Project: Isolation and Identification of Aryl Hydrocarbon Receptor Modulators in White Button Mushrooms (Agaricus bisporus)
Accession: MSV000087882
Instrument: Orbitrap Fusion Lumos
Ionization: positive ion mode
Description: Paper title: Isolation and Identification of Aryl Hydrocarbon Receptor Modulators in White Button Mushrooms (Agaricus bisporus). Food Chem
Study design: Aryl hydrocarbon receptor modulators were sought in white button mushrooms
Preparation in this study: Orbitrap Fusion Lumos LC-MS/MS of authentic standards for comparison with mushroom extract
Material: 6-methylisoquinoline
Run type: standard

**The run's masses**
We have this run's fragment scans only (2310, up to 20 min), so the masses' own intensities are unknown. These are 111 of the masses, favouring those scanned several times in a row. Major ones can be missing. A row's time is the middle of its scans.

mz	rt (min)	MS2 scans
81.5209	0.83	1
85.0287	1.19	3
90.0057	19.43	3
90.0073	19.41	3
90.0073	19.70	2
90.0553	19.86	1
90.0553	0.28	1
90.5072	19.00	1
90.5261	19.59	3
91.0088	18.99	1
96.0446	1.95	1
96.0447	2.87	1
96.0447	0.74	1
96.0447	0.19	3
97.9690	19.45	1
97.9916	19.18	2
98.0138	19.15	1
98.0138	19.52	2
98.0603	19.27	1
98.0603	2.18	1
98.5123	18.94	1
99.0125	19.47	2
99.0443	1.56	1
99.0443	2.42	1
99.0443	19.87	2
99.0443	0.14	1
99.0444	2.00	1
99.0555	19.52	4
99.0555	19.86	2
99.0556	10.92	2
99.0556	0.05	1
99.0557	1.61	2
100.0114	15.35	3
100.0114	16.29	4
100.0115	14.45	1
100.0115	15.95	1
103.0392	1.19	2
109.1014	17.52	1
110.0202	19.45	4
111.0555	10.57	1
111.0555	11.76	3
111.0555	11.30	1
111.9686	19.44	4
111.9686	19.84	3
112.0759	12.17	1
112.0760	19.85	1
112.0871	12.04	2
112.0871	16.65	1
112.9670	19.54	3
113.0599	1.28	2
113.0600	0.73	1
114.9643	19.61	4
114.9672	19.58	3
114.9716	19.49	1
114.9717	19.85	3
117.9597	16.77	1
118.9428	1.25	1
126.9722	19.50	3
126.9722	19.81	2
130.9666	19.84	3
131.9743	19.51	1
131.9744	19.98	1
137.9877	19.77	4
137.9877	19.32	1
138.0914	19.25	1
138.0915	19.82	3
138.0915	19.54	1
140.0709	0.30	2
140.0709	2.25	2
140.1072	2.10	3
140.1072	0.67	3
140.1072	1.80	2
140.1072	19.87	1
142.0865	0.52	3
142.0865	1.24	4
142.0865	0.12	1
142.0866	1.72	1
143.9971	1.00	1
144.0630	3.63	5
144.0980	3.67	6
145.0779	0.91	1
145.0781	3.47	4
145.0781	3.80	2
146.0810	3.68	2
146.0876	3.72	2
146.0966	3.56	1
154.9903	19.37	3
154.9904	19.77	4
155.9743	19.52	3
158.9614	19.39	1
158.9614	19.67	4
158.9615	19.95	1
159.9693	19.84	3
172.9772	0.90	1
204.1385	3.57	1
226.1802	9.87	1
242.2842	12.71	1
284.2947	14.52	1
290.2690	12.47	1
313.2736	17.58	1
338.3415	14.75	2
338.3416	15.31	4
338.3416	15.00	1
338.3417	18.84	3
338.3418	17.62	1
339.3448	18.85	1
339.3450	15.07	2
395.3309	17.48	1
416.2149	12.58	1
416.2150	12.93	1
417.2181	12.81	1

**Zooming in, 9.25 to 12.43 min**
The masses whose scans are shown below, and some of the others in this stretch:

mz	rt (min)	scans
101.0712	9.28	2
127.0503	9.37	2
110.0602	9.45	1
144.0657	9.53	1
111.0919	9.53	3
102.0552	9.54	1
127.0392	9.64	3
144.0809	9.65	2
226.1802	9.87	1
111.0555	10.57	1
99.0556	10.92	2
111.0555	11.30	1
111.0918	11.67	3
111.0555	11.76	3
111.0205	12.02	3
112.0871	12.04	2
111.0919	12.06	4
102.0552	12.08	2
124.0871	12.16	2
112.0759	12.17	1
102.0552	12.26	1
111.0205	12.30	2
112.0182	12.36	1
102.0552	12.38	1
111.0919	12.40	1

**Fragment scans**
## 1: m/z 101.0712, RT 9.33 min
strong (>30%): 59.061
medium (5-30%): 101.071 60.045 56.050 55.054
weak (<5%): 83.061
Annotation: Likely formula C4H8N2O ([M+H]+, ion C4H9N2O+).
Peak assignments: 101.071 = precursor; 83.061 = C4H7N2+ (loss of H2O); 60.045 = C2H6NO+ (loss of C2H3N); 59.061 = C2H7N2+ (loss of C2H2O); 56.050 = C3H6N+ (loss of CH3NO)
Possible structures for C4H8N2O [M+H]+ (probability): 0.19 N-(1-aminoethylidene)acetamide, CC(=O)N=C(C)N; 0.05 N-(methyliminomethyl)acetamide, CN=CNC(C)=O; 0.76 something else

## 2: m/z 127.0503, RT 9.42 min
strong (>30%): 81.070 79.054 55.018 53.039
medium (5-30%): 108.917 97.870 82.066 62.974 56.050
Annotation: Ion formula probably C5H7N2O2+.
Peak assignments: 56.050 = C3H6N+ (loss of C2HNO2); 55.018 = C3H3O+ (loss of C2H4N2O); 53.039 = C4H5+ (loss of CH2N2O2)

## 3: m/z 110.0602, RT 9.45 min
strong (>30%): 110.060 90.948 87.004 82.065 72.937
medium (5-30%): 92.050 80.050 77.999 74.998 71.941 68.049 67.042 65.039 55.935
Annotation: Ion formula probably C6H8NO+. Some main peaks are unassigned, so the spectrum may be mixed.

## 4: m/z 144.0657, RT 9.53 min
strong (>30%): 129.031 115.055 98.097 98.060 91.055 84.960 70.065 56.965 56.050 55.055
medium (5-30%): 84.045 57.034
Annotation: Ion formula probably C6H10NO3+.

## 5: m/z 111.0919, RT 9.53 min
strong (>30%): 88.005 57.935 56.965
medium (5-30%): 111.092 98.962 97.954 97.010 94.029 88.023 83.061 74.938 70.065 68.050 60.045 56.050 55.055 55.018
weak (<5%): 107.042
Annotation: Ion formula probably C6H11N2+. The call may need more than this one scan. Some main peaks are unassigned, so the spectrum may be mixed.

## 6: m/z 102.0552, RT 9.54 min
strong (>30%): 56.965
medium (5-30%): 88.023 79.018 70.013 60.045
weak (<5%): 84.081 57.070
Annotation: Ion formula probably C4H8NO2+. Some main peaks are unassigned, so the spectrum may be mixed.

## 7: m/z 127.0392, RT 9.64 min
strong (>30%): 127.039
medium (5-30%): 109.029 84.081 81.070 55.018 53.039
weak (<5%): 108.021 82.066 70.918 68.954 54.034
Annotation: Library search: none. No formula scored well. Losses from the precursor: H2O to 109.029, C2H2O3 to 53.039. Small ions: 109.029 C6H5O2+, 55.018 C3H3O+, 54.034 C3H4N+, 53.039 C4H5+.

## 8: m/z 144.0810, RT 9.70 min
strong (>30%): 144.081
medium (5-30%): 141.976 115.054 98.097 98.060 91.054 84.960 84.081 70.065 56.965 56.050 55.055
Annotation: Composition C10H10N+; not identified further.

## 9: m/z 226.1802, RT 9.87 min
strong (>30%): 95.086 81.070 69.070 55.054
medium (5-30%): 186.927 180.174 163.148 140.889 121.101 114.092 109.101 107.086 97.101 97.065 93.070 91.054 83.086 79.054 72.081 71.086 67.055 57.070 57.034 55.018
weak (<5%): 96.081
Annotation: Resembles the [M+H-H2O]+ spectrum of FA 13:1;O2 (m/z 227.1642); the precursor differs by +HN -O. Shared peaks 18, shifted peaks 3. Ion formula C13H24NO2+. Probably O replaced by NH (such as acid to amide); the site is not known. The link is tentative.
Peak assignments: 180.174 = C12H22N+ (loss of CH2O2); 163.148 = C12H19+ (loss of CH5NO2); 121.101 = C9H13+ (loss of C4H11NO2); 114.092 = C6H12NO+ (loss of C7H12O); 109.101 = C8H13+ (loss of C5H11NO2); 107.086 = C8H11+ (loss of C5H13NO2); 97.101 = C7H13+ (loss of C6H11NO2); 97.065 = C6H9O+ (loss of C7H15NO); 96.081 = C6H10N+ (loss of C7H14O2); 95.086 = C7H11+ (loss of C6H13NO2); 93.070 = C7H9+ (loss of C6H15NO2); 83.086 = C6H11+ (loss of C7H13NO2); 81.070 = C6H9+ (loss of C7H15NO2); 79.054 = C6H7+ (loss of C7H17NO2); 72.081 = C4H10N+ (loss of C9H14O2); 71.086 = C5H11+ (loss of C8H13NO2); 69.070 = C5H9+ (loss of C8H15NO2); 67.055 = C5H7+ (loss of C8H17NO2); 57.070 = C4H9+ (loss of C9H15NO2); 57.034 = C3H5O+ (loss of C10H19NO); 55.054 = C4H7+ (loss of C9H17NO2); 55.018 = C3H3O+ (loss of C10H21NO)

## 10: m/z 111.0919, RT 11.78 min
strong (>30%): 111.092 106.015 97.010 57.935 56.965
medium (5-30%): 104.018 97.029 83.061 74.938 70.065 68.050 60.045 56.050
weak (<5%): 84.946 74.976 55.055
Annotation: Ion formula probably C6H11N2+. The call may need more than this one scan. Some main peaks are unassigned, so the spectrum may be mixed.

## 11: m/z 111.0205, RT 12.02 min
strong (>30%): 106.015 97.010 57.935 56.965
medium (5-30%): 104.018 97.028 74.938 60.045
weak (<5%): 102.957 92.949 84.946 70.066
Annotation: Reads as inorganic or metal-containing ion. This scan alone may not settle the call.

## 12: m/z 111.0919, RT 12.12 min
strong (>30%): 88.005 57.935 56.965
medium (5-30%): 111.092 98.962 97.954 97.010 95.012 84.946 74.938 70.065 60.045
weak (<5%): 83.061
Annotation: Ion formula probably C6H11N2+. This scan alone may not settle the call. Some main peaks are unassigned, so the spectrum may be mixed.

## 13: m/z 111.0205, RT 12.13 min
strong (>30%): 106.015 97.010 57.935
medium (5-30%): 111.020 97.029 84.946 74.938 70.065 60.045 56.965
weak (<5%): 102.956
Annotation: Reads as inorganic or metal-containing ion. This scan alone may not settle the call.

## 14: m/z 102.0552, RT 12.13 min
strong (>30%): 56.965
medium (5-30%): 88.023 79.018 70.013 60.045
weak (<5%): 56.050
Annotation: Ion formula probably C4H8NO2+. Some main peaks are unassigned, so the spectrum may be mixed.

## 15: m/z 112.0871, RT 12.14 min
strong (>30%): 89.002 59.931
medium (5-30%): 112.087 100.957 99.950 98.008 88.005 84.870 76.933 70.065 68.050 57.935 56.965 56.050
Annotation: Ion formula probably C5H10N3+. Some main peaks are unassigned, so the spectrum may be mixed.

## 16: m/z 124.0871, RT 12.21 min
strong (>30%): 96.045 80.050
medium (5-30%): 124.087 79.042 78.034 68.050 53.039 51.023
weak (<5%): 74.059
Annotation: Likely formula C6H9N3 ([M+H]+, ion C6H10N3+).
Peak assignments: 124.087 = precursor; 80.050 = C5H6N+ (loss of CH4N2); 78.034 = C5H4N+ (loss of CH6N2); 68.050 = C4H6N+ (loss of C2H4N2); 53.039 = C4H5+ (loss of C2H5N3); 51.023 = C4H3+ (loss of C2H7N3)
Possible structures for C6H9N3 [M+H]+ (probability): 0.12 benzene-1,3,5-triamine, Nc1cc(N)cc(N)c1; 0.05 2,5-dimethylpyrimidin-4-amine, Cc1ncc(C)c(N)n1; 0.04 2-amino-4,6-dimethylpyrimidine, Cc1cc(C)nc(N)n1; 0.79 something else

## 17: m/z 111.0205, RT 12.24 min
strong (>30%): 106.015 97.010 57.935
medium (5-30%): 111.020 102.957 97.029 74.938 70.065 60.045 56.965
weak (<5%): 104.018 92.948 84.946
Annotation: Reads as inorganic or metal-containing ion. This scan alone may not settle the call.

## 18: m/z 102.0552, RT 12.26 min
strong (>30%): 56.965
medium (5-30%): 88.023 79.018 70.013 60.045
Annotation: Ion formula probably C4H8NO2+. Some main peaks are unassigned, so the spectrum may be mixed.

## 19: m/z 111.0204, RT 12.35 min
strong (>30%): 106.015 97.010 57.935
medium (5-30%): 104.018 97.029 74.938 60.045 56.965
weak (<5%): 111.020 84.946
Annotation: Reads as inorganic or metal-containing ion. This scan alone may not settle the call.

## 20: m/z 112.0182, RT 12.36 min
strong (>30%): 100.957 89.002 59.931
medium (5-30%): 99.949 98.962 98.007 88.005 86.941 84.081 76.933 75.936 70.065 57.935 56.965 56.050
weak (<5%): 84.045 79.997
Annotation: Reads as inorganic or metal-containing ion.

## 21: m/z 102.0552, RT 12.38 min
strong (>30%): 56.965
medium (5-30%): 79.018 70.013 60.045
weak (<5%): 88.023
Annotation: Ion formula probably C4H8NO2+. Some main peaks are unassigned, so the spectrum may be mixed.

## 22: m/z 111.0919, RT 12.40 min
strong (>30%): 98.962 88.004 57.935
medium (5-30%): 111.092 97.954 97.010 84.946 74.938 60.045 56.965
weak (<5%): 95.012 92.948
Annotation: Ion formula probably C6H11N2+. This scan alone may not settle the call. Some main peaks are unassigned, so the spectrum may be mixed.

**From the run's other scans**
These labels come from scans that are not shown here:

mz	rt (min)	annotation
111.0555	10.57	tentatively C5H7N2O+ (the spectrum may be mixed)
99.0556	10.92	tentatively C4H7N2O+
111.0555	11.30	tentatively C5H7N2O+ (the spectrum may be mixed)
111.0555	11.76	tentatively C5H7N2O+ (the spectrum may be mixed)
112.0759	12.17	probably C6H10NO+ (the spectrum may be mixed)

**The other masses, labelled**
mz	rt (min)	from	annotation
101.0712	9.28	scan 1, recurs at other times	probably C4H8N2O [M+H]+ (perhaps background, or a peak's tail)
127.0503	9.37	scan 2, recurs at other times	tentatively C5H7N2O2+ (perhaps background, or a peak's tail)
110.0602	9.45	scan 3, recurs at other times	tentatively C6H8NO+ (the spectrum may be mixed) (perhaps background, or a peak's tail)
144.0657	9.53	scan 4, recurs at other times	tentatively C6H10NO3+ (perhaps background, or a peak's tail)
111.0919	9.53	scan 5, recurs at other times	tentatively C6H11N2+ (the spectrum may be mixed) (perhaps background, or a peak's tail)
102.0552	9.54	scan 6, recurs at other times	tentatively C4H8NO2+ (the spectrum may be mixed) (perhaps background, or a peak's tail)
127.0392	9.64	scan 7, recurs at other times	no label (perhaps background, or a peak's tail)
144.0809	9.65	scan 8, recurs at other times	probably C10H10N+ (perhaps background, or a peak's tail)
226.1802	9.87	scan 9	C13H24NO2+
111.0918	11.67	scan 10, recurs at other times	tentatively C6H11N2+ (the spectrum may be mixed) (perhaps background, or a peak's tail)
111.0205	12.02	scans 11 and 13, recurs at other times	probably an inorganic or metal-containing ion (perhaps background, or a peak's tail)
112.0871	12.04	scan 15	tentatively C5H10N3+ (the spectrum may be mixed)
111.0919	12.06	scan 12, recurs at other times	tentatively C6H11N2+ (the spectrum may be mixed) (perhaps background, or a peak's tail)
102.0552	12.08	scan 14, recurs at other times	tentatively C4H8NO2+ (the spectrum may be mixed) (perhaps background, or a peak's tail)
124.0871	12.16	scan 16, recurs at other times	probably C6H9N3 [M+H]+ (perhaps background, or a peak's tail)
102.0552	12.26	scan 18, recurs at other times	tentatively C4H8NO2+ (the spectrum may be mixed) (perhaps background, or a peak's tail)
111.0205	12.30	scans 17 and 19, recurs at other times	probably an inorganic or metal-containing ion (perhaps background, or a peak's tail)
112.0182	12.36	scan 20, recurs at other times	probably an inorganic or metal-containing ion (perhaps background, or a peak's tail)
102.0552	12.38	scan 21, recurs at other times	tentatively C4H8NO2+ (the spectrum may be mixed) (perhaps background, or a peak's tail)
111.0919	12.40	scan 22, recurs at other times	tentatively C6H11N2+ (the spectrum may be mixed) (perhaps background, or a peak's tail)